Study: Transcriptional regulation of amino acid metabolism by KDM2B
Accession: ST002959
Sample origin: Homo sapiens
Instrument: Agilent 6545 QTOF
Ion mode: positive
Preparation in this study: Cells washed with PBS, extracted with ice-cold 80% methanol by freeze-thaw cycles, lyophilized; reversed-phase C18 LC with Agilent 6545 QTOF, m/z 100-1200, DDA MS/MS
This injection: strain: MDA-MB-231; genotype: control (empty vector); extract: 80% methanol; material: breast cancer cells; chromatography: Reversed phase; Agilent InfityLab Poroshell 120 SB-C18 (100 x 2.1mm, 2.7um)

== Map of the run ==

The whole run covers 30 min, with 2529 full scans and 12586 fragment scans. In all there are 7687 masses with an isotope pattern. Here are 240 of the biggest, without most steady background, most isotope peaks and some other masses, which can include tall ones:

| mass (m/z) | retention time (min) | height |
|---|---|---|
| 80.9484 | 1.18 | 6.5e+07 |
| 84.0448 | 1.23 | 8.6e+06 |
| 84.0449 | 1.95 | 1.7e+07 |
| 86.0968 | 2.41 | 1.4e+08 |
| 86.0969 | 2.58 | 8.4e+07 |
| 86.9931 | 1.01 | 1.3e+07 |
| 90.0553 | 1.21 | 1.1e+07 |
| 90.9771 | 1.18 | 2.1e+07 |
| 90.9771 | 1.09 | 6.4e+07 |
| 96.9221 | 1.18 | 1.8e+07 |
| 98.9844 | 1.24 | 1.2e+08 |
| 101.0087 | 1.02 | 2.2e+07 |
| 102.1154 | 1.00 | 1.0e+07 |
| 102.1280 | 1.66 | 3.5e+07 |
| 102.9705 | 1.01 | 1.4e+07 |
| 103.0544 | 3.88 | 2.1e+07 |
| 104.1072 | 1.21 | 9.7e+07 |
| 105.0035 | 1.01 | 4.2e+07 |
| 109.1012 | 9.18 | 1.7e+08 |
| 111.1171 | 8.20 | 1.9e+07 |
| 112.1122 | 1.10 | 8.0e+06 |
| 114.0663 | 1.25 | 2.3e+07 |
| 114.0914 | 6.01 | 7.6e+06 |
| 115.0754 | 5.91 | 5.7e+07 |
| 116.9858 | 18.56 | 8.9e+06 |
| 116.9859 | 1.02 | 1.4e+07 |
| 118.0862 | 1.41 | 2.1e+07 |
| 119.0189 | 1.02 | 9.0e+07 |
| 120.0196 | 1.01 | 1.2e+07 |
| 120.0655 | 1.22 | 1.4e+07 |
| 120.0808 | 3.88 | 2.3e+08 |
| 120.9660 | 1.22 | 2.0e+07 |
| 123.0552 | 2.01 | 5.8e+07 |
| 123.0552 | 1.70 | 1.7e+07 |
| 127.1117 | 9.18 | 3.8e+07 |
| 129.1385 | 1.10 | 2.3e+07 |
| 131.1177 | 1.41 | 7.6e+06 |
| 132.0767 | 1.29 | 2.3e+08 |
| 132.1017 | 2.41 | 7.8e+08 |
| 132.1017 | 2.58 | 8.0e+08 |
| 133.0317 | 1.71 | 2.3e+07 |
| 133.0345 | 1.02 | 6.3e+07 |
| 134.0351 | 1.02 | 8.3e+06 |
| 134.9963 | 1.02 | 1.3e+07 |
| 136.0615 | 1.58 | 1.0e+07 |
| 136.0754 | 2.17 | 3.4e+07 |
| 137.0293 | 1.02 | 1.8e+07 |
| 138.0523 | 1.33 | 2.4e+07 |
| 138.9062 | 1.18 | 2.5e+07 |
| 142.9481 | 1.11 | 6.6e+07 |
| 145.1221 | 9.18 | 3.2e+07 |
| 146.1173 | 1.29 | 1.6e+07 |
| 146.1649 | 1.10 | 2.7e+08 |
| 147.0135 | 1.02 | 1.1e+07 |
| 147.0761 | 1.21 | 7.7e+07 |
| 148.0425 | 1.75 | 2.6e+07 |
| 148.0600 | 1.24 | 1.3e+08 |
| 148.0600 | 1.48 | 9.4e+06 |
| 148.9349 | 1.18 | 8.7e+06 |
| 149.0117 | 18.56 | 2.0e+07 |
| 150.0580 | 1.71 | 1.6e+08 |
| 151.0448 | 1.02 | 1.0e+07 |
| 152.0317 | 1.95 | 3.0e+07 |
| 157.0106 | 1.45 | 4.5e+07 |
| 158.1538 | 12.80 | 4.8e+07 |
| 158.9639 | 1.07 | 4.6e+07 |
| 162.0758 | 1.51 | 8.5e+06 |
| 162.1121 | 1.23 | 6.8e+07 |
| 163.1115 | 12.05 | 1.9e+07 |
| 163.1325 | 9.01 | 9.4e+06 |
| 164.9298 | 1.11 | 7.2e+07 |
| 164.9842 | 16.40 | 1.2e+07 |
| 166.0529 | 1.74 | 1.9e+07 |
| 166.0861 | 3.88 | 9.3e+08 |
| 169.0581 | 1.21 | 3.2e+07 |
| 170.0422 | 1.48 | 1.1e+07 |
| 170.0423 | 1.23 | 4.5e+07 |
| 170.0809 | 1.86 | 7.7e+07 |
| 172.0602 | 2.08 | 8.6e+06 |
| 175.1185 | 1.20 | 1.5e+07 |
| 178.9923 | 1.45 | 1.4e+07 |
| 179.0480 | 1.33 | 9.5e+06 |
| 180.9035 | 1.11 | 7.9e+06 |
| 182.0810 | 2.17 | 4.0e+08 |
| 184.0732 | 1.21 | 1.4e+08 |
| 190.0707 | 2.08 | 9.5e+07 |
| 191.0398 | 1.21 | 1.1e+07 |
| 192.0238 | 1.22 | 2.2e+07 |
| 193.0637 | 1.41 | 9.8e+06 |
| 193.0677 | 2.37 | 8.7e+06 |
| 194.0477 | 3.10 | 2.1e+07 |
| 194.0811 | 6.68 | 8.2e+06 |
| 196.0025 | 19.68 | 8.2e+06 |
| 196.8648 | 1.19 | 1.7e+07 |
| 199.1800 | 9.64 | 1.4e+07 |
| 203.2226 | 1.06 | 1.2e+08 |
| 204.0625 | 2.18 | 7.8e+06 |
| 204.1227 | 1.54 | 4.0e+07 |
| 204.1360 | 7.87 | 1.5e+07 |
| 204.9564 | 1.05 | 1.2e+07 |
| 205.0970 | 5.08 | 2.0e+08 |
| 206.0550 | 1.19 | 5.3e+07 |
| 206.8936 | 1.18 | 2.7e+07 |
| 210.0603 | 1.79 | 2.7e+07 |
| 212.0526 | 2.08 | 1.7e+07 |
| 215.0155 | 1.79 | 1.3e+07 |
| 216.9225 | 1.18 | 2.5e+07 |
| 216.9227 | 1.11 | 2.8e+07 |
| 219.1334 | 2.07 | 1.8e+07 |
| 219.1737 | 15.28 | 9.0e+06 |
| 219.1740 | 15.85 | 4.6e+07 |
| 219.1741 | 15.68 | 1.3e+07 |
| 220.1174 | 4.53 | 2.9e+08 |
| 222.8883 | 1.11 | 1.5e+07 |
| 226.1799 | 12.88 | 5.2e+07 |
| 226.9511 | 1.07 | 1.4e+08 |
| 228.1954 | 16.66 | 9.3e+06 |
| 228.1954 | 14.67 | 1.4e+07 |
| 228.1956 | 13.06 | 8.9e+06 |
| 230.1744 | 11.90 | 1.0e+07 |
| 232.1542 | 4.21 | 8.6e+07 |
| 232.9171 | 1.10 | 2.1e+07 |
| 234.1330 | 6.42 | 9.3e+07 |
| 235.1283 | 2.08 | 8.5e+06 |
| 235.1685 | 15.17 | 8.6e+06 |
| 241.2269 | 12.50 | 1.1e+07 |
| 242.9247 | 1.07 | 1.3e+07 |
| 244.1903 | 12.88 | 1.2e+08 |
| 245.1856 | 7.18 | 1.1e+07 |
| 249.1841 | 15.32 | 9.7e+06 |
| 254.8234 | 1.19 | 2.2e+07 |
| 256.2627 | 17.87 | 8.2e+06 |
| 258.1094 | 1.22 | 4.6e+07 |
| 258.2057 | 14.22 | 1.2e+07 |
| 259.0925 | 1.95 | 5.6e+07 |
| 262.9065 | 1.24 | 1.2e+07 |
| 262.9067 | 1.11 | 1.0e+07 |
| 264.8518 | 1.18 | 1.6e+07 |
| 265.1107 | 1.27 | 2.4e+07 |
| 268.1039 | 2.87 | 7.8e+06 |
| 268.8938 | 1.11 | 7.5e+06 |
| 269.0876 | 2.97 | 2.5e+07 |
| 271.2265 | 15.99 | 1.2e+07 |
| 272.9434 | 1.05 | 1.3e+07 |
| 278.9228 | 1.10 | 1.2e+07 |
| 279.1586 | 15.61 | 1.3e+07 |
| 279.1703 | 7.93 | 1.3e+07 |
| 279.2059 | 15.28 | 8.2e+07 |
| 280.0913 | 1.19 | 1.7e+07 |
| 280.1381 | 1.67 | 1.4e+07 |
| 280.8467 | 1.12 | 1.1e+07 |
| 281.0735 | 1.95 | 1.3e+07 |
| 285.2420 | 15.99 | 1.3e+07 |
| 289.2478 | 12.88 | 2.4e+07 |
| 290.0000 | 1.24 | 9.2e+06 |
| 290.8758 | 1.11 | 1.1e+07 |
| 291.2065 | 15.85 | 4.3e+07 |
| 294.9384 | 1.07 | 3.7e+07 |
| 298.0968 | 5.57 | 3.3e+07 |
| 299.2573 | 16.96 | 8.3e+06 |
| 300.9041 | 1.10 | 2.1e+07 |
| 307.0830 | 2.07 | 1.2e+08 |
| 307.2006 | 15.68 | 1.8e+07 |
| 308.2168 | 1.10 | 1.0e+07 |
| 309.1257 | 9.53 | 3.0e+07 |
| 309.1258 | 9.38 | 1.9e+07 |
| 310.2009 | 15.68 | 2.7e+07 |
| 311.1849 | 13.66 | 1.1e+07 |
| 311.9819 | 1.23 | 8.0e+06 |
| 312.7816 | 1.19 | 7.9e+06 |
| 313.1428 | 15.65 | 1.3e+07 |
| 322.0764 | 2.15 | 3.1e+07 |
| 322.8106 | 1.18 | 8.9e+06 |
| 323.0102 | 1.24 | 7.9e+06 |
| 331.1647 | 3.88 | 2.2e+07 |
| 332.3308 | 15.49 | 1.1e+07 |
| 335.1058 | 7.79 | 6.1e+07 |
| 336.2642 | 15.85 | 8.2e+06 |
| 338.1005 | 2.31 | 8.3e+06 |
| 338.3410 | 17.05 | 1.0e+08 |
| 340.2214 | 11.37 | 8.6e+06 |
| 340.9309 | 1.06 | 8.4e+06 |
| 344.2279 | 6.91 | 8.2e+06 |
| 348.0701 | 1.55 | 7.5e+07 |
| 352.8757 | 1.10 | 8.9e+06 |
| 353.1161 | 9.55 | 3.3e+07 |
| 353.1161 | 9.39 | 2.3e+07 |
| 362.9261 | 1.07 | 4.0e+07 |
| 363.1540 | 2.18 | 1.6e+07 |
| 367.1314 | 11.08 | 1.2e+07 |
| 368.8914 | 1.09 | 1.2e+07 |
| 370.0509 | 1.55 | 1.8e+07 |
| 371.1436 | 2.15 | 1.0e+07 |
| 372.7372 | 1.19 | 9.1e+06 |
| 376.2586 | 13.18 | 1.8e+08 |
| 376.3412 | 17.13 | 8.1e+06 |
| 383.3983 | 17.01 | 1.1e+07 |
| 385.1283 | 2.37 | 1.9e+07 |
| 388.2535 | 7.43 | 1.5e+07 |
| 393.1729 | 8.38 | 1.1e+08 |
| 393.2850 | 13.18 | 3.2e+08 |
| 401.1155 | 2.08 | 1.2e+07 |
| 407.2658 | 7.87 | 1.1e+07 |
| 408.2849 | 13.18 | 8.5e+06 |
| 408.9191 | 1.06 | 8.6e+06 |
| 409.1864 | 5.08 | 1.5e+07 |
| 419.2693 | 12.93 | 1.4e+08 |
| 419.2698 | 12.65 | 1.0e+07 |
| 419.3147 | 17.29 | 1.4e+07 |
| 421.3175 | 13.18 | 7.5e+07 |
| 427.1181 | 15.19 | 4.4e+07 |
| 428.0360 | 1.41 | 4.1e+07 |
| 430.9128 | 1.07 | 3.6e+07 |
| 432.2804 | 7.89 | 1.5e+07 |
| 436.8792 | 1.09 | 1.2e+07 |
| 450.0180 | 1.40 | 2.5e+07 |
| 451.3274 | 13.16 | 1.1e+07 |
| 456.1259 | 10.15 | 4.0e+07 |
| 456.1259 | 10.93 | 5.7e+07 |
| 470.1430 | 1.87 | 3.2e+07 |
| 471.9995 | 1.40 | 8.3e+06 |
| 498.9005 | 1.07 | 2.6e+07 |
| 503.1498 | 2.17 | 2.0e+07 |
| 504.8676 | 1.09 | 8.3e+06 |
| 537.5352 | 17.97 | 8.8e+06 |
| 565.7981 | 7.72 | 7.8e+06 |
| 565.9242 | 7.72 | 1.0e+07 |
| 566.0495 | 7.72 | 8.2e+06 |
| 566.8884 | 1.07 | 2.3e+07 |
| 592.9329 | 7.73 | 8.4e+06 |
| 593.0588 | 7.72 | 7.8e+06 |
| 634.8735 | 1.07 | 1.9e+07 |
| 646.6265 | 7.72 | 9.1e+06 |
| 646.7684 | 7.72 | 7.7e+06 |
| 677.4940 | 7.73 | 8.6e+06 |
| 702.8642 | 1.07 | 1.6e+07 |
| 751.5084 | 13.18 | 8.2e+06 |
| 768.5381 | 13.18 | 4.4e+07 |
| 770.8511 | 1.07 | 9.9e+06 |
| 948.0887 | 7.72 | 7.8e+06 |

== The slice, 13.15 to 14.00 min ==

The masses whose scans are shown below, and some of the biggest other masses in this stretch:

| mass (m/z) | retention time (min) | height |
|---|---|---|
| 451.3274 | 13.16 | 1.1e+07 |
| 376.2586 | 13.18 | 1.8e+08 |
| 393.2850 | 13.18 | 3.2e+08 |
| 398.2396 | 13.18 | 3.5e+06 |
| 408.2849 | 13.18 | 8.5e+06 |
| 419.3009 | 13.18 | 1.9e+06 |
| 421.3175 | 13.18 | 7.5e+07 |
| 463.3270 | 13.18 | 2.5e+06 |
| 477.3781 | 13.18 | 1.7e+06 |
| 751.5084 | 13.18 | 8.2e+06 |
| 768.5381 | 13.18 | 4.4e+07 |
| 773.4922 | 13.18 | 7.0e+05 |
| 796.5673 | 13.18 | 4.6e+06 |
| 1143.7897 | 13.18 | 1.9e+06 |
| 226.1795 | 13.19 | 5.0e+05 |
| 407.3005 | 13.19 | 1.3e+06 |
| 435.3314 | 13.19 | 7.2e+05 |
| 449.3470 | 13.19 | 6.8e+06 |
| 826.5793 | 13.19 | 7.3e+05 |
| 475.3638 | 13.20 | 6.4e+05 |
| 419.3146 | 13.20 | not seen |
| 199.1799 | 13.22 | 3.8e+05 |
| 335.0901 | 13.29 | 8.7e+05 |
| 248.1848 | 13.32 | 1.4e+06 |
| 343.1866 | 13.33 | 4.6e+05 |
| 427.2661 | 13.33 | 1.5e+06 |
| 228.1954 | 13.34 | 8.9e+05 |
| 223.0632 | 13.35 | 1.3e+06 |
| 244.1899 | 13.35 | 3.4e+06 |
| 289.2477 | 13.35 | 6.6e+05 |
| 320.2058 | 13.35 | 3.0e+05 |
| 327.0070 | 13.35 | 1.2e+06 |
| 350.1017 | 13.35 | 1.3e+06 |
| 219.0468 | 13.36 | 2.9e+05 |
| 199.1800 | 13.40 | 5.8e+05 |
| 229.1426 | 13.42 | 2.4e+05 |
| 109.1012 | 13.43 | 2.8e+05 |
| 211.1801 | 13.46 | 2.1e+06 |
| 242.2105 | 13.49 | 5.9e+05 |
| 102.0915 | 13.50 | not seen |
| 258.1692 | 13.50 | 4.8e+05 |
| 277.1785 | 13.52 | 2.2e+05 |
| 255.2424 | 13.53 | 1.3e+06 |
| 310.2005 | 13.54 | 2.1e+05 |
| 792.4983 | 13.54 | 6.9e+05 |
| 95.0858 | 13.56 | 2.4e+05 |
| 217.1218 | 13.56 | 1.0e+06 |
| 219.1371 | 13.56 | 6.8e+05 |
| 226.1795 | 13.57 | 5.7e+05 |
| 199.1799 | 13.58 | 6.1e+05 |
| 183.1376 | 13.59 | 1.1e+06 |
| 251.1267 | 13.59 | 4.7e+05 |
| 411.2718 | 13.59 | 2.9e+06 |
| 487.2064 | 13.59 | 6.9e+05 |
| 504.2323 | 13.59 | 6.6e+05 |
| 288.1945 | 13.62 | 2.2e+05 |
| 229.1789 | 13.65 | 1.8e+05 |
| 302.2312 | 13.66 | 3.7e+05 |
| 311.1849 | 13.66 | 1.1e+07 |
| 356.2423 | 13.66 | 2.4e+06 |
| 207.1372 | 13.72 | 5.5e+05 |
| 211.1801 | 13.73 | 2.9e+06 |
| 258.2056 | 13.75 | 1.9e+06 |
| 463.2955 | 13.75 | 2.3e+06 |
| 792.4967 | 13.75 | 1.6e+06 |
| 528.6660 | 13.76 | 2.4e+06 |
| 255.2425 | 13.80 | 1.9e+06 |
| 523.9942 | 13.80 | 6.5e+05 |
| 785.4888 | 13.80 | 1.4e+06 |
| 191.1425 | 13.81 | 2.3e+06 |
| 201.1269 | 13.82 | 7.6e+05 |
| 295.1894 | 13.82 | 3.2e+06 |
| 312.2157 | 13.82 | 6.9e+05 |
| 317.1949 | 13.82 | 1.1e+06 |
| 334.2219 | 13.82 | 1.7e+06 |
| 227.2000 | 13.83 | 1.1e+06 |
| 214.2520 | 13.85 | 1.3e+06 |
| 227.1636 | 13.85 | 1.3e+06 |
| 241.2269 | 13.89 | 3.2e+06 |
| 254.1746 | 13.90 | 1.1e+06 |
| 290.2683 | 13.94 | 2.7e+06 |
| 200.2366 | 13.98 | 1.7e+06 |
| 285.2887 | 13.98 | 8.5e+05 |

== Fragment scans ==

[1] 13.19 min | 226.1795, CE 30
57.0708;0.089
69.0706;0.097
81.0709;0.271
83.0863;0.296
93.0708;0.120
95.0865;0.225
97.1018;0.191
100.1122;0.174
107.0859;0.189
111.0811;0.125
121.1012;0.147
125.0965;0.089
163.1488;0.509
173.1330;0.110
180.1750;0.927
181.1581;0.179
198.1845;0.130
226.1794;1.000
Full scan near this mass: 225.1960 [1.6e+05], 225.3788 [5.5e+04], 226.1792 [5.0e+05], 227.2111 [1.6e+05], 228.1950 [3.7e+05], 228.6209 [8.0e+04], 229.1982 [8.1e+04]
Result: Ion formula C13H24NO2+; adduct and structure open. (p = 1.00).
Peak assignments: 57.0708 = C4H9+; 69.0706 = C5H9+; 81.0709 = C6H9+; 83.0863 = C6H11+; 93.0708 = C7H9+; 95.0865 = C7H11+; 97.1018 = C7H13+; 100.1122 = C6H14N+; 107.0859 = C8H11+; 111.0811 = C7H11O+; 121.1012 = C9H13+; 125.0965 = C8H13O+; 163.1488 = C12H19+ (loss of CH5NO2); 173.1330 = C13H17+ (loss of 2 H2O + NH3); 180.1750 = C12H22N+ (loss of CH2O2); 226.1794 = precursor

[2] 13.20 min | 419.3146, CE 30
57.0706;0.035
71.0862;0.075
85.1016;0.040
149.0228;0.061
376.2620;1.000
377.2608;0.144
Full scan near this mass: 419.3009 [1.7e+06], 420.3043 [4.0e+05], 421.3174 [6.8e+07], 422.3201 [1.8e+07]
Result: C26H43O4+; most likely C26H42O4 as [M+H]+. No structure assigned. (p = 0.99). Likely class: Benzene and substituted derivatives.
Peak assignments: 71.0862 = C5H11+; 85.1016 = C6H13+; 149.0228 = C8H5O3+; 376.2620 = C23H36O4+•
Chance of each structure for C26H42O4 [M+H]+: Diisononyl phthalate, CC(C)CCCCCCOC(=O)c1ccccc1C(=O)OCCCCCCC(C)C: 0.25; Maxacalcitol, C=C1C(=CC=C2CCCC3(C)C2CCC3C(C)OCCC(C)(C)O)CC(O)CC1O: 0.11; Bis(3,5,5-trimethylhexyl) phthalate, CC(CCOC(=O)c1ccccc1C(=O)OCCC(C)CC(C)(C)C)CC(C)(C)C: 0.04; bis(2-ethylheptyl) benzene-1,2-dicarboxylate, CCCCCC(CC)COC(=O)c1ccccc1C(=O)OCC(CC)CCCCC: 0.03; Dinonyl phthalate, CCCCCCCCCOC(=O)c1ccccc1C(=O)OCCCCCCCCC: 0.03; other: 0.54

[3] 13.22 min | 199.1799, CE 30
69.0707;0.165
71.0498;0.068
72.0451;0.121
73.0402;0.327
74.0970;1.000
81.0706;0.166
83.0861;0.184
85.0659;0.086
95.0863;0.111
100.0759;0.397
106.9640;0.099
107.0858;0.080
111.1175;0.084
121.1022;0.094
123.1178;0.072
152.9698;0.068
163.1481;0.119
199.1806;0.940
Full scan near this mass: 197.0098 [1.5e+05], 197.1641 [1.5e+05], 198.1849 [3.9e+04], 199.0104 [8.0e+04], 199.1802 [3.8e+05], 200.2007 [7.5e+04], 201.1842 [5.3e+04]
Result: C11H23N2O+; most likely C11H22N2O as [M+H]+. No structure assigned. (p = 0.90).
Peak assignments: 69.0707 = C5H9+; 71.0498 = C4H7O+; 72.0451 = C3H6NO+; 73.0402 = C2H5N2O+; 74.0970 = C4H12N+; 81.0706 = C6H9+; 83.0861 = C6H11+; 85.0659 = C5H9O+; 95.0863 = C7H11+; 100.0759 = C5H10NO+ (loss of C6H13N); 107.0858 = C8H11+; 111.1175 = C8H15+ (loss of C3H8N2O); 121.1022 = C9H13+; 123.1178 = C9H15+ (loss of C2H8N2O); 199.1806 = precursor
Chance of each structure for C11H22N2O [M+H]+: 3-cyclohexyl-1,1-diethylurea, CCN(CC)C(=O)NC1CCCCC1: 0.10; other: 0.90

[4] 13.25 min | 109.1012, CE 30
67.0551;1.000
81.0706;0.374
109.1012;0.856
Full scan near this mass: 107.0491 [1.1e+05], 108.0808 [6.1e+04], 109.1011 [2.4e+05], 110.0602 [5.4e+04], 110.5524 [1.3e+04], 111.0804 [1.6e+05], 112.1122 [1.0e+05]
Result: Ion formula C8H13+; adduct and structure open. (p = 1.00).
Peak assignments: 67.0551 = C5H7+ (loss of C3H6); 81.0706 = C6H9+ (loss of C2H4); 109.1012 = precursor

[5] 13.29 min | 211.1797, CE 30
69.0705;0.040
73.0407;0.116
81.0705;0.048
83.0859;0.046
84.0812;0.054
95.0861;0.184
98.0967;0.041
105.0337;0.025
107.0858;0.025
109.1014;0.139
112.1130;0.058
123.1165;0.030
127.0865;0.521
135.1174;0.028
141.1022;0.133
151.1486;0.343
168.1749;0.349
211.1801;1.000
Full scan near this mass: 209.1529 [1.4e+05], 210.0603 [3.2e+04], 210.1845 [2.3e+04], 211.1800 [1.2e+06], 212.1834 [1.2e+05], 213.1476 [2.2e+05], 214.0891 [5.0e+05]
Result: Ion formula C12H23N2O+; adduct and structure open. (p = 0.97).
Peak assignments: 69.0705 = C5H9+; 73.0407 = C2H5N2O+; 81.0705 = C6H9+; 83.0859 = C6H11+; 84.0812 = C5H10N+; 95.0861 = C7H11+; 98.0967 = C6H12N+; 105.0337 = C7H5O+; 107.0858 = C8H11+; 109.1014 = C8H13+; 112.1130 = C7H14N+ (loss of C5H9NO); 123.1165 = C9H15+ (loss of C3H8N2O); 127.0865 = C6H11N2O+ (loss of C6H12); 135.1174 = C10H15+ (loss of C2H8N2O); 141.1022 = C7H13N2O+ (loss of C5H10); 151.1486 = C11H19+ (loss of CH4N2O); 168.1749 = C11H22N+ (loss of HNCO); 211.1801 = precursor

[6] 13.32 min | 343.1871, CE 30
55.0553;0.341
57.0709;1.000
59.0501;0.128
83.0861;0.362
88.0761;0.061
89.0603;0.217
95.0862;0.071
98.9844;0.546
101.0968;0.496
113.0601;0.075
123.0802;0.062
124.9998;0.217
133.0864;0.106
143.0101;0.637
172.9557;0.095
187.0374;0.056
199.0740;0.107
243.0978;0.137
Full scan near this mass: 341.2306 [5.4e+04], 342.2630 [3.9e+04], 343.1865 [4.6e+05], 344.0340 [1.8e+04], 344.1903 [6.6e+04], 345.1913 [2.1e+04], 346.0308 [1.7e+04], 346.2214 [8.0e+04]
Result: C14H32O7P+; most likely C14H31O7P as [M+H]+. No structure assigned. (p = 0.94). Likely class: Organic phosphoric acids and derivatives.
Peak assignments: 55.0553 = C4H7+; 57.0709 = C4H9+; 59.0501 = C3H7O+; 83.0861 = C6H11+; 89.0603 = C4H9O2+; 95.0862 = C7H11+; 98.9844 = H4O4P+; 101.0968 = C6H13O+; 113.0601 = C6H9O2+; 123.0802 = C8H11O+; 124.9998 = C2H6O4P+; 133.0864 = C6H13O3+; 143.0101 = C2H8O5P+; 187.0374 = C4H12O6P+; 199.0740 = C6H16O5P+

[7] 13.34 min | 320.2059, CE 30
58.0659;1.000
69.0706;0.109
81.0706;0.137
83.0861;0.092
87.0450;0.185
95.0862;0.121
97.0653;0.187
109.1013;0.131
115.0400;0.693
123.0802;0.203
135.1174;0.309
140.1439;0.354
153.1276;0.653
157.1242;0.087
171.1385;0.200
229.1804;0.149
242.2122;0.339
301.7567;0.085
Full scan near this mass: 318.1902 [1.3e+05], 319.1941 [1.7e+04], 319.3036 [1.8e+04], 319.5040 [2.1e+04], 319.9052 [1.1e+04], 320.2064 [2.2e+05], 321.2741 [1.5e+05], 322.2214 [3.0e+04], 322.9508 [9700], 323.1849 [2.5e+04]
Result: Ion formula C15H30NO6+; adduct and structure open. (p = 0.95).
Peak assignments: 69.0706 = C5H9+; 81.0706 = C6H9+; 83.0861 = C6H11+; 87.0450 = C4H7O2+; 95.0862 = C7H11+; 97.0653 = C6H9O+; 109.1013 = C8H13+; 115.0400 = C5H7O3+; 123.0802 = C8H11O+; 135.1174 = C10H15+; 153.1276 = C10H17O+; 171.1385 = C10H19O2+; 229.1804 = C13H25O3+ (loss of C2H5NO3); 242.2122 = C14H28NO2+ (loss of CH2O4)

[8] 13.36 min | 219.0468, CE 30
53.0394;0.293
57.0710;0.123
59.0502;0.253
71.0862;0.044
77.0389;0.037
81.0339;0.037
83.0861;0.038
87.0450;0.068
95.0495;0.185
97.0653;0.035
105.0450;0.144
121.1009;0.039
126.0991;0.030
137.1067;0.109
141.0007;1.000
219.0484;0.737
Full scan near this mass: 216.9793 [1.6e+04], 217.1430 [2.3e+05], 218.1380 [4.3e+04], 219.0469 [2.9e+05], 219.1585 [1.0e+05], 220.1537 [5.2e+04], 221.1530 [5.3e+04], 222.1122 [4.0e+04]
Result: [M+H]+ of C12H10O2S: Diphenylsulfone, O=S(=O)(c1ccccc1)c1ccccc1. (p = 0.90). Likely class: Benzene and substituted derivatives.
Peak assignments: 53.0394 = C4H5+; 87.0450 = C4H7O2+; 95.0495 = C6H7O+; 141.0007 = C6H5O2S+ (*S(=O)(=O)c1ccccc1); 219.0484 = precursor
Chance of each structure for C12H10O2S [M+H]+: Diphenylsulfone, O=S(=O)(c1ccccc1)c1ccccc1: 0.90; other: 0.10

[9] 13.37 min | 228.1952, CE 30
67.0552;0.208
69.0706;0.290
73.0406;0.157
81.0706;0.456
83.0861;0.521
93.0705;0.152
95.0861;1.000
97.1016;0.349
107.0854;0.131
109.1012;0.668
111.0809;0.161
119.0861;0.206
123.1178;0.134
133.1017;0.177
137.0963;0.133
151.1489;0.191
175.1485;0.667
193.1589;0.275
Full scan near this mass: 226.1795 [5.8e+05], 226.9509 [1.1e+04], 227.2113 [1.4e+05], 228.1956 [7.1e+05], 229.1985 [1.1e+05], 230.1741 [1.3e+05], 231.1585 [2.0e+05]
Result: Ion formula C13H26NO2+; adduct and structure open. (p = 1.00). Likely class: Fatty Acyls.
Peak assignments: 67.0552 = C5H7+; 69.0706 = C5H9+; 81.0706 = C6H9+; 83.0861 = C6H11+; 93.0705 = C7H9+; 95.0861 = C7H11+; 97.1016 = C7H13+; 107.0854 = C8H11+; 109.1012 = C8H13+; 111.0809 = C7H11O+; 119.0861 = C9H11+; 123.1178 = C9H15+; 133.1017 = C10H13+; 151.1489 = C11H19+ (loss of C2H7NO2); 175.1485 = C13H19+ (loss of 2 H2O + NH3); 193.1589 = C13H21O+ (loss of H2O + NH3)

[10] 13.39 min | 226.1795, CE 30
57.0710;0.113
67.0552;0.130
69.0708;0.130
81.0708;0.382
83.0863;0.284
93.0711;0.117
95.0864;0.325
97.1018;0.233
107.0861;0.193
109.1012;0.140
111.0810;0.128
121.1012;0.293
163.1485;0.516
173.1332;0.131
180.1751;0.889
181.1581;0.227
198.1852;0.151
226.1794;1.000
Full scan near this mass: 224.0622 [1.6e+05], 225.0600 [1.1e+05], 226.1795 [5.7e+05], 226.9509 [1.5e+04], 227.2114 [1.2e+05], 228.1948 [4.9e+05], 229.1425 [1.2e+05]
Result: Ion formula C13H24NO2+; adduct and structure open. (p = 1.00).
Peak assignments: 57.0710 = C4H9+; 67.0552 = C5H7+; 69.0708 = C5H9+; 81.0708 = C6H9+; 83.0863 = C6H11+; 93.0711 = C7H9+; 95.0864 = C7H11+; 97.1018 = C7H13+; 107.0861 = C8H11+; 109.1012 = C8H13+; 111.0810 = C7H11O+; 121.1012 = C9H13+; 163.1485 = C12H19+ (loss of CH5NO2); 173.1332 = C13H17+ (loss of 2 H2O + NH3); 180.1751 = C12H22N+ (loss of CH2O2); 198.1852 = C12H24NO+ (loss of CO); 226.1794 = precursor
Chance of each structure: 13-amino-13-oxotridecanoic acid, NC(=O)CCCCCCCCCCCC(=O)O as [M+H-H2O]+ (in silico): 0.09; azacyclotetradecane-2,14-dione, O=C1CCCCCCCCCCCC(=O)N1 as [M+H]+: 0.03; 12-(methylamino)-12-oxododecanoic acid, CNC(=O)CCCCCCCCCCC(=O)O as [M+H-H2O]+: 0.03; other: 0.85

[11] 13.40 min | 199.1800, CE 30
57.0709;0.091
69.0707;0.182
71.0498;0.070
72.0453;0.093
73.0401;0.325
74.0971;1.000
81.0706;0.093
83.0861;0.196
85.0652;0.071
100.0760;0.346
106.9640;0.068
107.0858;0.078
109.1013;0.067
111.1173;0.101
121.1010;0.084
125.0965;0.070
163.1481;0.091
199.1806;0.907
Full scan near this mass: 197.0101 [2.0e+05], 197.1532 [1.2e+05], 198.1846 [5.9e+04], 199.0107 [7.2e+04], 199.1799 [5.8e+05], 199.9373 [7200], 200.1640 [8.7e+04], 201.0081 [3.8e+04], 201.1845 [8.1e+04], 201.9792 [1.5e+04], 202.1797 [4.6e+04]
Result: C11H23N2O+; most likely C11H22N2O as [M+H]+. No structure assigned. (p = 0.91).
Peak assignments: 57.0709 = C4H9+; 69.0707 = C5H9+; 71.0498 = C4H7O+; 72.0453 = C3H6NO+; 73.0401 = C2H5N2O+; 74.0971 = C4H12N+; 81.0706 = C6H9+; 83.0861 = C6H11+; 85.0652 = C5H9O+; 100.0760 = C5H10NO+ (loss of C6H13N); 107.0858 = C8H11+; 109.1013 = C8H13+ (loss of C3H10N2O); 111.1173 = C8H15+ (loss of C3H8N2O); 121.1010 = C9H13+; 125.0965 = C8H13O+ (loss of C3H10N2); 199.1806 = precursor
Chance of each structure for C11H22N2O [M+H]+: 3-cyclohexyl-1,1-diethylurea, CCN(CC)C(=O)NC1CCCCC1: 0.10; other: 0.90

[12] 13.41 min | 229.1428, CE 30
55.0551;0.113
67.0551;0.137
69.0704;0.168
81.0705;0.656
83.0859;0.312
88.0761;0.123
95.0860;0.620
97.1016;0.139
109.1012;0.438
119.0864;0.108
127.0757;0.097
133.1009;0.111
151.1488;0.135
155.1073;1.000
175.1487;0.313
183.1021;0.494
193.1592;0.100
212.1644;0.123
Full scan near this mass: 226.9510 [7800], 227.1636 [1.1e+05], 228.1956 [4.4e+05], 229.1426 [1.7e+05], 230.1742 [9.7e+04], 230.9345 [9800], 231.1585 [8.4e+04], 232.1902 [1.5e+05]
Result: C12H21O4+; most likely C12H20O4 as [M+H]+. No structure assigned. (p = 0.99).
Peak assignments: 55.0551 = C4H7+; 67.0551 = C5H7+; 69.0704 = C5H9+; 81.0705 = C6H9+; 83.0859 = C6H11+; 95.0860 = C7H11+; 97.1016 = C7H13+; 109.1012 = C8H13+; 119.0864 = C9H11+; 127.0757 = C7H11O2+; 133.1009 = C10H13+; 151.1488 = C11H19+ (loss of CH2O4); 155.1073 = C9H15O2+ (loss of C3H6O2); 183.1021 = C10H15O3+ (loss of C2H6O)

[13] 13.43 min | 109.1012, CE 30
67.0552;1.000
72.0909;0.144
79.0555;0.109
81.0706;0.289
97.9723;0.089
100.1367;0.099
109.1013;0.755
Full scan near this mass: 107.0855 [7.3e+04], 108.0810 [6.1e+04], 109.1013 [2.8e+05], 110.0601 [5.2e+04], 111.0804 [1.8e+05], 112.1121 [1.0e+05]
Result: Ion formula C8H13+; adduct and structure open. (p = 1.00).
Peak assignments: 67.0552 = C5H7+ (loss of C3H6); 81.0706 = C6H9+ (loss of C2H4); 109.1013 = precursor

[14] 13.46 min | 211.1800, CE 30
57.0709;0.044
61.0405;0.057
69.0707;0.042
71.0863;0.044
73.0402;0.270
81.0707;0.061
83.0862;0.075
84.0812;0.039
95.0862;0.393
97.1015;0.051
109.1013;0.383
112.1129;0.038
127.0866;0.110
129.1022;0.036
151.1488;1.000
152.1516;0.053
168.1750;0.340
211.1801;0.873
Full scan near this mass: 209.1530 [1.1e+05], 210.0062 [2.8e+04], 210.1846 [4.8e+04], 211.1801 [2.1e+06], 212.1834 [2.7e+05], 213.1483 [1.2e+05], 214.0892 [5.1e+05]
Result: Ion formula C12H23N2O+; adduct and structure open. (p = 0.97).
Peak assignments: 57.0709 = C4H9+; 69.0707 = C5H9+; 71.0863 = C5H11+; 73.0402 = C2H5N2O+; 81.0707 = C6H9+; 83.0862 = C6H11+; 95.0862 = C7H11+; 97.1015 = C7H13+; 109.1013 = C8H13+; 127.0866 = C6H11N2O+ (loss of C6H12); 151.1488 = C11H19+ (loss of CH4N2O); 168.1750 = C11H22N+ (loss of HNCO); 211.1801 = precursor

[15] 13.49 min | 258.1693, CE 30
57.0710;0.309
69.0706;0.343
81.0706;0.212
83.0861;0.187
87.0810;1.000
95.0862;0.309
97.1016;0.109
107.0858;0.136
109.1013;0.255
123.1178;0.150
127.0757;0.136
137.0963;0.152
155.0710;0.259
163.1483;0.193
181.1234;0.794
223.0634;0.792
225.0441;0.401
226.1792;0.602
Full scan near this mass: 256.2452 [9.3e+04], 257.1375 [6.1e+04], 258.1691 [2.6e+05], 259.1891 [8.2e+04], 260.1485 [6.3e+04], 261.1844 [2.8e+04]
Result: C13H24NO4+; most likely C13H20O4 as [M+NH4]+. No structure assigned. (p = 0.90).
Peak assignments: 57.0710 = C4H9+; 69.0706 = C5H9+; 81.0706 = C6H9+; 83.0861 = C6H11+; 87.0810 = C5H11O+; 95.0862 = C7H11+; 97.1016 = C7H13+; 107.0858 = C8H11+; 109.1013 = C8H13+; 123.1178 = C9H15+; 127.0757 = C7H11O2+; 137.0963 = C9H13O+; 155.0710 = C8H11O3+; 163.1483 = C12H19+ (loss of CH5NO4); 181.1234 = C11H17O2+ (loss of C2H7NO2)

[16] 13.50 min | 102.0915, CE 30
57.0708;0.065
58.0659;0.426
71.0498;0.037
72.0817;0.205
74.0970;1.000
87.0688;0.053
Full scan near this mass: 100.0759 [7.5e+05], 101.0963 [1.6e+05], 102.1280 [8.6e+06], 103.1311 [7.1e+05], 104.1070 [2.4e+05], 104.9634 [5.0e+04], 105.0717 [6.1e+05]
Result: Ion formula C5H12NO+; adduct and structure open. (p = 0.94).
Peak assignments: 57.0708 = C4H9+ (loss of CH3NO); 58.0659 = C3H8N+ (loss of C2H4O); 72.0817 = C4H10N+ (loss of CH2O); 74.0970 = C4H12N+ (loss of CO)

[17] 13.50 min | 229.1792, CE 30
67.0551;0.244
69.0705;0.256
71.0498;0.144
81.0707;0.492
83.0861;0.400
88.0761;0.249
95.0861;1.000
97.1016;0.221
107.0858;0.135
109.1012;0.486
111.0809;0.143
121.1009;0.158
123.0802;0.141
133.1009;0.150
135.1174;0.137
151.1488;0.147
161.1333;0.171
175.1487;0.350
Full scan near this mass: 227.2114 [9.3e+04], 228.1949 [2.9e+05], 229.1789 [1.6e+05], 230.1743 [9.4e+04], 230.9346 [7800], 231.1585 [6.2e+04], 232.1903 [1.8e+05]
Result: C13H25O3+; most likely C13H24O3 as [M+H]+. No structure assigned. (p = 0.96).
Peak assignments: 67.0551 = C5H7+; 69.0705 = C5H9+; 71.0498 = C4H7O+; 81.0707 = C6H9+; 83.0861 = C6H11+; 95.0861 = C7H11+; 97.1016 = C7H13+; 107.0858 = C8H11+; 109.1012 = C8H13+; 111.0809 = C7H11O+; 121.1009 = C9H13+; 123.0802 = C8H11O+; 133.1009 = C10H13+; 135.1174 = C10H15+; 151.1488 = C11H19+ (loss of C2H6O3); 161.1333 = C12H17+; 175.1487 = C13H19+ (loss of 3 H2O)

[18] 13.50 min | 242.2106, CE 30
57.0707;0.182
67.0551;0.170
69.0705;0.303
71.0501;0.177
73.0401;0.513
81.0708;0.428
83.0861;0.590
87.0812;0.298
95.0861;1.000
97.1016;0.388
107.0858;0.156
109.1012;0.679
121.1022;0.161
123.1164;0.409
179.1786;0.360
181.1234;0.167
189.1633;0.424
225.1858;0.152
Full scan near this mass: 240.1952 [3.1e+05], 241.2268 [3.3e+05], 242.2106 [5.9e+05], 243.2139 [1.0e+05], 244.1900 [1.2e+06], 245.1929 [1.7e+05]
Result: Ion formula C14H28NO2+; adduct and structure open. (p = 1.00).
Peak assignments: 57.0707 = C4H9+; 67.0551 = C5H7+; 69.0705 = C5H9+; 71.0501 = C4H7O+; 81.0708 = C6H9+; 83.0861 = C6H11+; 87.0812 = C5H11O+; 95.0861 = C7H11+; 97.1016 = C7H13+; 107.0858 = C8H11+; 109.1012 = C8H13+; 121.1022 = C9H13+; 123.1164 = C9H15+; 189.1633 = C14H21+ (loss of 2 H2O + NH3); 225.1858 = C14H25O2+ (loss of NH3)

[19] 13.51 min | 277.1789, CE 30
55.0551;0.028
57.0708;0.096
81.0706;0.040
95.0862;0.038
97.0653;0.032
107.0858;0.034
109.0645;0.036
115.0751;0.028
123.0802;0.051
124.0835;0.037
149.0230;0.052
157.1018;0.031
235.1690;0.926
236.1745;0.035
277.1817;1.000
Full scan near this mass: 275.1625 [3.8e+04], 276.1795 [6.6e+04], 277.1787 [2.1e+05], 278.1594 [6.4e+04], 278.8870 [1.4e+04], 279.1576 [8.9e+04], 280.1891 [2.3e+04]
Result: Ion formula C17H25O3+; adduct and structure open. (p = 0.99).
Peak assignments: 57.0708 = C4H9+; 81.0706 = C6H9+; 95.0862 = C7H11+; 123.0802 = C8H11O+; 149.0230 = C8H5O3+; 235.1690 = C15H23O2+ (loss of C2H2O); 277.1817 = precursor
Chance of each structure for C17H24O3 [M+H]+: CC(=O)OC1CCC2(C)C3CCC(=O)C=C3CCC12C: 0.11; (2,6-ditert-butyl-4-formylphenyl) acetate, CC(=O)Oc1c(C(C)(C)C)cc(C=O)cc1C(C)(C)C: 0.04; other: 0.85

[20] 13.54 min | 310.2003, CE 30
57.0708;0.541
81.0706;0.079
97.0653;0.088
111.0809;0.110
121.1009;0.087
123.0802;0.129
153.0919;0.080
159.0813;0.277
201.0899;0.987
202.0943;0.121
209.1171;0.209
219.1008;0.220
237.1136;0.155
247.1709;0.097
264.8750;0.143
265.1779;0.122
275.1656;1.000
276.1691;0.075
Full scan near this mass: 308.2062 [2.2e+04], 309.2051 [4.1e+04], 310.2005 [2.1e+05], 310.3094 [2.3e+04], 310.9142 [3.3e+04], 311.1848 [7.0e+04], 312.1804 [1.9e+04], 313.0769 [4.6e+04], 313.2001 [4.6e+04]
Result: C17H28NO4+; most likely C17H24O4 as [M+NH4]+. No structure assigned. (p = 0.94).
Peak assignments: 57.0708 = C4H9+; 81.0706 = C6H9+; 97.0653 = C6H9O+; 111.0809 = C7H11O+; 121.1009 = C9H13+; 123.0802 = C8H11O+; 153.0919 = C9H13O2+; 159.0813 = C11H11O+; 209.1171 = C12H17O3+; 237.1136 = C13H17O4+ (loss of C4H11N); 247.1709 = C16H23O2+ (loss of CH5NO2); 275.1656 = C17H23O3+ (loss of H2O + NH3)

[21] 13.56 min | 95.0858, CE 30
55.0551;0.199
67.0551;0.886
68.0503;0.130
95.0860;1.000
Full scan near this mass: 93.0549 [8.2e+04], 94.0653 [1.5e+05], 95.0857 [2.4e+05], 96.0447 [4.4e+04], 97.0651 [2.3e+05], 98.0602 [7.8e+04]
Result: Ion formula C7H11+; adduct and structure open. (p = 0.99).
Peak assignments: 55.0551 = C4H7+ (loss of C3H4); 67.0551 = C5H7+ (loss of C2H4); 95.0860 = precursor

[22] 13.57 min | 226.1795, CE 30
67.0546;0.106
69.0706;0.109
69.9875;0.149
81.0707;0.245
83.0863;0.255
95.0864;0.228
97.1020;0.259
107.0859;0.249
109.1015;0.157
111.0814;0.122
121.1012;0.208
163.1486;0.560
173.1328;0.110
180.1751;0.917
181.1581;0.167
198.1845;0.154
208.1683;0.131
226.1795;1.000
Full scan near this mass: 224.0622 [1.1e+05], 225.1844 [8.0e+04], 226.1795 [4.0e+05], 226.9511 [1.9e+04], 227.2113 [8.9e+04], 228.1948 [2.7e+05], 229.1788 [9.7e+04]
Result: Ion formula C13H24NO2+; adduct and structure open. (p = 1.00).
Peak assignments: 67.0546 = C5H7+; 69.0706 = C5H9+; 81.0707 = C6H9+; 83.0863 = C6H11+; 95.0864 = C7H11+; 97.1020 = C7H13+; 107.0859 = C8H11+; 109.1015 = C8H13+; 111.0814 = C7H11O+; 121.1012 = C9H13+; 163.1486 = C12H19+ (loss of CH5NO2); 173.1328 = C13H17+ (loss of 2 H2O + NH3); 180.1751 = C12H22N+ (loss of CH2O2); 226.1795 = precursor
Chance of each structure: 13-amino-13-oxotridecanoic acid, NC(=O)CCCCCCCCCCCC(=O)O as [M+H-H2O]+ (in silico): 0.09; azacyclotetradecane-2,14-dione, O=C1CCCCCCCCCCCC(=O)N1 as [M+H]+: 0.03; 12-(methylamino)-12-oxododecanoic acid, CNC(=O)CCCCCCCCCCC(=O)O as [M+H-H2O]+: 0.03; other: 0.85

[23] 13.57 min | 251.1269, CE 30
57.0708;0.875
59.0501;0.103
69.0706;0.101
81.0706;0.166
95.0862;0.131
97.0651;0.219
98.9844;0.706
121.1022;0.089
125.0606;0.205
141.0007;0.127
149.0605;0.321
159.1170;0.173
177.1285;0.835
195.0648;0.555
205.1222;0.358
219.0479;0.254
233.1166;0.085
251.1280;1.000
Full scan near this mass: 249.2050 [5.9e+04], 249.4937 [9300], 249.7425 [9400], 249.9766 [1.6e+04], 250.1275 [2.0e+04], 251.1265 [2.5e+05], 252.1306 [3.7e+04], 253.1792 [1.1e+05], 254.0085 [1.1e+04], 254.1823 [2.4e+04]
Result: C14H19O4+; most likely C14H18O4 as [M+H]+. No structure assigned. (p = 0.97).
Peak assignments: 57.0708 = C4H9+; 59.0501 = C3H7O+; 69.0706 = C5H9+; 81.0706 = C6H9+; 95.0862 = C7H11+; 97.0651 = C6H9O+; 121.1022 = C9H13+; 125.0606 = C7H9O2+; 149.0605 = C9H9O2+; 159.1170 = C12H15+ (loss of C2H4O4); 177.1285 = C12H17O+ (loss of C2H2O3); 195.0648 = C10H11O4+ (loss of C4H8); 205.1222 = C13H17O2+ (loss of CH2O2); 251.1280 = precursor

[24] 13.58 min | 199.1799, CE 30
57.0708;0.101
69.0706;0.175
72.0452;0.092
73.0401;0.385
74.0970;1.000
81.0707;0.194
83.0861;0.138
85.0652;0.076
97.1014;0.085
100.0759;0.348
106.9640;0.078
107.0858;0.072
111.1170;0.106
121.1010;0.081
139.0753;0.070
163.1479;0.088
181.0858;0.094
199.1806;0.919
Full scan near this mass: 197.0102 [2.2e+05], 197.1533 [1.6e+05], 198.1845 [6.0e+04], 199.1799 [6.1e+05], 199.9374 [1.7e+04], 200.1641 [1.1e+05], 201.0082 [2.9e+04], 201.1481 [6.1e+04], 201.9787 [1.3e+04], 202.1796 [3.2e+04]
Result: C11H23N2O+; most likely C11H22N2O as [M+H]+. No structure assigned. (p = 0.90).
Peak assignments: 57.0708 = C4H9+; 69.0706 = C5H9+; 72.0452 = C3H6NO+; 73.0401 = C2H5N2O+; 74.0970 = C4H12N+; 81.0707 = C6H9+; 83.0861 = C6H11+; 85.0652 = C5H9O+; 97.1014 = C7H13+; 100.0759 = C5H10NO+ (loss of C6H13N); 107.0858 = C8H11+; 111.1170 = C8H15+ (loss of C3H8N2O); 121.1010 = C9H13+; 199.1806 = precursor
Chance of each structure for C11H22N2O [M+H]+: 3-cyclohexyl-1,1-diethylurea, CCN(CC)C(=O)NC1CCCCC1: 0.10; other: 0.90

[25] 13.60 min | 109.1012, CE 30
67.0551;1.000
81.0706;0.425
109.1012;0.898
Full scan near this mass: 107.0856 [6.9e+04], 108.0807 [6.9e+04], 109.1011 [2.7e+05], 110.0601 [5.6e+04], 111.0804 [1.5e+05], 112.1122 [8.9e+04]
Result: Ion formula C8H13+; adduct and structure open. (p = 1.00).
Peak assignments: 67.0551 = C5H7+ (loss of C3H6); 81.0706 = C6H9+ (loss of C2H4); 109.1012 = precursor

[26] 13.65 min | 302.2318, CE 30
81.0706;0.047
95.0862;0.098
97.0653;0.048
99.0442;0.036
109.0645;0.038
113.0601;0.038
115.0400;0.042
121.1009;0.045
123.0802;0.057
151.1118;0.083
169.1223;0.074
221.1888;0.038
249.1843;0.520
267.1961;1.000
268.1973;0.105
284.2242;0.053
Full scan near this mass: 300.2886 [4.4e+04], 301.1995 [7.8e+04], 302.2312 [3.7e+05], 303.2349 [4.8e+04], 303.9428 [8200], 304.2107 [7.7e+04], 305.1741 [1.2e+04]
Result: C16H32NO4+; most likely C16H28O4 as [M+NH4]+. No structure assigned. (p = 0.95).
Peak assignments: 81.0706 = C6H9+; 95.0862 = C7H11+; 97.0653 = C6H9O+; 115.0400 = C5H7O3+; 121.1009 = C9H13+; 123.0802 = C8H11O+; 151.1118 = C10H15O+; 169.1223 = C10H17O2+; 267.1961 = C16H27O3+ (loss of H2O + NH3)

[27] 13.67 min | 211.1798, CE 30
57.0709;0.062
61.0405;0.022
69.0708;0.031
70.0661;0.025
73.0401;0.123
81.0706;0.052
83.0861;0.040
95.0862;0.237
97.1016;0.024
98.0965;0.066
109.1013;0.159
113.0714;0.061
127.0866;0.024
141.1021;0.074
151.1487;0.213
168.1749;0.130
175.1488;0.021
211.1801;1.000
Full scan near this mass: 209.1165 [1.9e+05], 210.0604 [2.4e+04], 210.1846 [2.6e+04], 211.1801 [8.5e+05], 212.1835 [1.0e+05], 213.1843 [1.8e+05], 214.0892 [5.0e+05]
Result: C12H23N2O+; most likely C12H22N2O as [M+H]+. No structure assigned. (p = 0.93).
Peak assignments: 57.0709 = C4H9+; 69.0708 = C5H9+; 70.0661 = C4H8N+; 73.0401 = C2H5N2O+; 81.0706 = C6H9+; 83.0861 = C6H11+; 95.0862 = C7H11+; 97.1016 = C7H13+; 98.0965 = C6H12N+; 109.1013 = C8H13+; 113.0714 = C5H9N2O+ (loss of C7H14); 127.0866 = C6H11N2O+ (loss of C6H12); 141.1021 = C7H13N2O+ (loss of C5H10); 151.1487 = C11H19+ (loss of CH4N2O); 168.1749 = C11H22N+ (loss of HNCO); 211.1801 = precursor

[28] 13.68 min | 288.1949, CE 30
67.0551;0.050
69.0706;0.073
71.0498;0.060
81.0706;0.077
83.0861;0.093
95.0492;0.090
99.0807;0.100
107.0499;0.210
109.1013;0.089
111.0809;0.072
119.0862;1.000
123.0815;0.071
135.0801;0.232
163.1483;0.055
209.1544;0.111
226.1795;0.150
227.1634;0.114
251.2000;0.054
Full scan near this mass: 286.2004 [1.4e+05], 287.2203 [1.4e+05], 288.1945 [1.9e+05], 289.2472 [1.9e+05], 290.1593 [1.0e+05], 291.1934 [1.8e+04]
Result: C18H26NO2+; most likely C18H22O2 as [M+NH4]+. No structure assigned. (p = 0.89).
Peak assignments: 67.0551 = C5H7+; 69.0706 = C5H9+; 71.0498 = C4H7O+; 81.0706 = C6H9+; 83.0861 = C6H11+; 95.0492 = C6H7O+; 99.0807 = C6H11O+; 107.0499 = C7H7O+; 109.1013 = C8H13+; 111.0809 = C7H11O+; 119.0862 = C9H11+; 123.0815 = C8H11O+; 135.0801 = C9H11O+; 163.1483 = C12H19+; 209.1544 = C13H21O2+ (loss of C5H5N)
Chance of each structure for C18H22O2 [M+NH4]+: Dicumyl peroxide, CC(C)(OOC(C)(C)c1ccccc1)c1ccccc1: 0.12; other: 0.88

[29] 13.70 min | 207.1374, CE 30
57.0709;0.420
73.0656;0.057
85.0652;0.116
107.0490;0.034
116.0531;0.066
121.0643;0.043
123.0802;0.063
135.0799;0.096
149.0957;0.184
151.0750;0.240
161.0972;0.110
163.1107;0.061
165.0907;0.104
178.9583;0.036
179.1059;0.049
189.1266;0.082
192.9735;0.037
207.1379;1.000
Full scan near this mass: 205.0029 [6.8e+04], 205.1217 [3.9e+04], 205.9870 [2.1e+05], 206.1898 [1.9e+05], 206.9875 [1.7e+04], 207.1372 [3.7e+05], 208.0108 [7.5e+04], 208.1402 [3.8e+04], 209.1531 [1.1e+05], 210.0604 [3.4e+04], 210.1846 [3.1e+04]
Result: Ion formula C13H19O2+; adduct and structure open. Possibly formed in the source. (p = 0.98).
Peak assignments: 57.0709 = C4H9+; 73.0656 = C4H9O+; 85.0652 = C5H9O+; 107.0490 = C7H7O+; 121.0643 = C8H9O+ (loss of C5H10O); 123.0802 = C8H11O+ (loss of C5H8O); 135.0799 = C9H11O+ (loss of C4H8O); 149.0957 = C10H13O+ (loss of C3H6O); 151.0750 = C9H11O2+ (loss of C4H8); 161.0972 = C11H13O+ (loss of C2H6O); 165.0907 = C10H13O2+ (loss of C3H6); 207.1379 = precursor

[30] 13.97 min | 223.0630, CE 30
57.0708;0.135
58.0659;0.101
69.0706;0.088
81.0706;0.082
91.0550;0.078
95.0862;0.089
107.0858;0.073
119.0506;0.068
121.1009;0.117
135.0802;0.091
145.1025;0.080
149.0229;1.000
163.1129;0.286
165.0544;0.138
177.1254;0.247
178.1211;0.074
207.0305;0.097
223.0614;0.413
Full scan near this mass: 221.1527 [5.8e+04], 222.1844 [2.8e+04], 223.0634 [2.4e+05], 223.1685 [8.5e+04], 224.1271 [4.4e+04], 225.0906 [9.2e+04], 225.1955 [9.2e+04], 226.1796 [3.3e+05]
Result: Likely calcium adduct ion: CaC5H16N4OCl+. (p = 0.59)

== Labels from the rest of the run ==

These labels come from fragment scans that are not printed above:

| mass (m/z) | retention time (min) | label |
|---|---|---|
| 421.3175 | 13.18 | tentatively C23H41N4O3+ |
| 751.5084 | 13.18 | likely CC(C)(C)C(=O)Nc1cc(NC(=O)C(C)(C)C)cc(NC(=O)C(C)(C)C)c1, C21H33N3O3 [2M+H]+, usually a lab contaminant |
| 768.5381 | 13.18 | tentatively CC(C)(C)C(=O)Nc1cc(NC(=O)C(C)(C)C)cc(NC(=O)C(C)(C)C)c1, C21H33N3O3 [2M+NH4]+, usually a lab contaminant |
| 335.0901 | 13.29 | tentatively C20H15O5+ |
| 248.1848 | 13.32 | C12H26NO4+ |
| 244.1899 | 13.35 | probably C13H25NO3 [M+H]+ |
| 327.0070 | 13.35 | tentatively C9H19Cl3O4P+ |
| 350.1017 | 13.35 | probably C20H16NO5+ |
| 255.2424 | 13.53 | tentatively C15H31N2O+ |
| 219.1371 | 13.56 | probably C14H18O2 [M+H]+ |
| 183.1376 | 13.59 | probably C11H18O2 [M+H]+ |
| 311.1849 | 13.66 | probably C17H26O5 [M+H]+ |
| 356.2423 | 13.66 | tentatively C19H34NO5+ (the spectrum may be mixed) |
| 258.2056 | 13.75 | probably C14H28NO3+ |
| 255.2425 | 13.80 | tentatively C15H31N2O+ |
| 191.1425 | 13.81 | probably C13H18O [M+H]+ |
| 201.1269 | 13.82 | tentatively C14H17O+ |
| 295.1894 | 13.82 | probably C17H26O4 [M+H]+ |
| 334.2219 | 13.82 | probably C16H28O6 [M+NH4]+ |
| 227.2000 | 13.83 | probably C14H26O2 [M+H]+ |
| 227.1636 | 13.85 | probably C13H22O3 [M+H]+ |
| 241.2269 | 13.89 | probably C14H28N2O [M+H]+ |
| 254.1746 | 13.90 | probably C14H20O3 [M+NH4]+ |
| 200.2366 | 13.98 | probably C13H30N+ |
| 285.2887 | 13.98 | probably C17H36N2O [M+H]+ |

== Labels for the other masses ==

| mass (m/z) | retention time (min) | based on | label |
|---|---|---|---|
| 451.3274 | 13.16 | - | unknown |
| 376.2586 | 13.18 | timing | probably [M+H]+ of the molecule that gives 751.5084 (C21H33N3O3), usually a lab contaminant |
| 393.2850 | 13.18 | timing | probably [M+NH4]+ of the molecule that gives 751.5084 (C21H33N3O3), usually a lab contaminant |
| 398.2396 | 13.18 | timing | probably [M+Na]+ of the molecule that gives 751.5084 (C21H33N3O3), usually a lab contaminant |
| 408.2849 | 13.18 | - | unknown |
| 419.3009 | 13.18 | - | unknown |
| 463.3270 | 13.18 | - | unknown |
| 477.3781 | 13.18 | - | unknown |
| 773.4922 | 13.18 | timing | probably [2M+Na]+ of the molecule that gives 751.5084 (C21H33N3O3), usually a lab contaminant |
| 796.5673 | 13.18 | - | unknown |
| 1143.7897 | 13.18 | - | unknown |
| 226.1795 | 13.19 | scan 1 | C13H24NO2+ |
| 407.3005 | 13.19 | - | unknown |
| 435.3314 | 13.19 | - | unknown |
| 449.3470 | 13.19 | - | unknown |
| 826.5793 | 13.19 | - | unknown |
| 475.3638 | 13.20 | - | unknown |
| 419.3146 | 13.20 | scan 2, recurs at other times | probably C26H42O4 [M+H]+ (not in the survey scan, so doubtful) (perhaps background, or a peak's tail) |
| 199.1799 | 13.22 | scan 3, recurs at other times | probably C11H22N2O [M+H]+ (perhaps background, or a peak's tail) |
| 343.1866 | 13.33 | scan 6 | probably C14H31O7P [M+H]+ |
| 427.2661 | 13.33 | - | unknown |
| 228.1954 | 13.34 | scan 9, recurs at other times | C13H26NO2+ (perhaps background, or a peak's tail) |
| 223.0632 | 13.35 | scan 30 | probably a calcium adduct ion |
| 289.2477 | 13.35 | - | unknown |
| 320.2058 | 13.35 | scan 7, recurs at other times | C15H30NO6+ (perhaps background, or a peak's tail) |
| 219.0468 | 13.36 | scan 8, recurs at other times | Diphenylsulfone, C12H10O2S [M+H]+, usually a lab contaminant (perhaps background, or a peak's tail) |
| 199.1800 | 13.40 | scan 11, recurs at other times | probably C11H22N2O [M+H]+ (perhaps background, or a peak's tail) |
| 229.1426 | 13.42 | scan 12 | probably C12H20O4 [M+H]+ |
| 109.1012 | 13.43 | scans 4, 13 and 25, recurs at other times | C8H13+ (perhaps background, or a peak's tail) |
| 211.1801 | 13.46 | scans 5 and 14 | C12H23N2O+ |
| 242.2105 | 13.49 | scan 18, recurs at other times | C14H28NO2+ (perhaps background, or a peak's tail) |
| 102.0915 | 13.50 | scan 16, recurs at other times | C5H12NO+ (not in the survey scan, so doubtful) (perhaps background, or a peak's tail) |
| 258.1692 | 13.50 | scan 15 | probably C13H20O4 [M+NH4]+ |
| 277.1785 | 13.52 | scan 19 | C17H25O3+ |
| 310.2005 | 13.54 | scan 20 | probably C17H24O4 [M+NH4]+ |
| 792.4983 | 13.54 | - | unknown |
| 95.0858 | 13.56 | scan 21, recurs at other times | C7H11+ (perhaps background, or a peak's tail) |
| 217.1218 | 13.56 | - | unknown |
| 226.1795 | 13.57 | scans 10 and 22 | C13H24NO2+ |
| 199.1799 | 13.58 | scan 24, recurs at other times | probably C11H22N2O [M+H]+ (perhaps background, or a peak's tail) |
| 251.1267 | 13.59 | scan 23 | probably C14H18O4 [M+H]+ |
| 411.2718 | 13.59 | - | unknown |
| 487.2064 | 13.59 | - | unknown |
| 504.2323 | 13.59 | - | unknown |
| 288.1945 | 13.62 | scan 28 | probably C18H22O2 [M+NH4]+ |
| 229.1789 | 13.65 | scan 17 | probably C13H24O3 [M+H]+ |
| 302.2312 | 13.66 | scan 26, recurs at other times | probably C16H28O4 [M+NH4]+ (perhaps background, or a peak's tail) |
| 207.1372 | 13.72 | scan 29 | probably C13H19O2+ |
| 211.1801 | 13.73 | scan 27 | probably C12H22N2O [M+H]+ |
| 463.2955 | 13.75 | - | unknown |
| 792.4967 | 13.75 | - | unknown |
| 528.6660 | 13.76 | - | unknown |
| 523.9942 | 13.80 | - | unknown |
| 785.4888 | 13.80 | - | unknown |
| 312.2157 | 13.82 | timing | probably [M+NH4]+ of the molecule that gives 295.1894 (C17H26O4) |
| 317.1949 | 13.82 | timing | probably [M+H]+ of the molecule that gives 334.2219 (C16H28O6) |
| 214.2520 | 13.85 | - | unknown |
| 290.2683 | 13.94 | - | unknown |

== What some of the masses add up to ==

- At 13.18 min, 5 masses probably come from one molecule, likely CC(C)(C)C(=O)Nc1cc(NC(=O)C(C)(C)C)cc(NC(=O)C(C)(C)C)c1 (C21H33N3O3), usually a lab contaminant: 751.5084 [2M+H]+, 376.2586 [M+H]+, 398.2396 [M+Na]+, 393.2850 [M+NH4]+ and 773.4922 [2M+Na]+.
- At 13.82 min, 2 masses probably come from one molecule, C17H26O4: 295.1894 [M+H]+ and 312.2157 [M+NH4]+.
- At 13.82 min, 2 masses probably come from one molecule, C16H28O6: 334.2219 [M+NH4]+ and 317.1949 [M+H]+.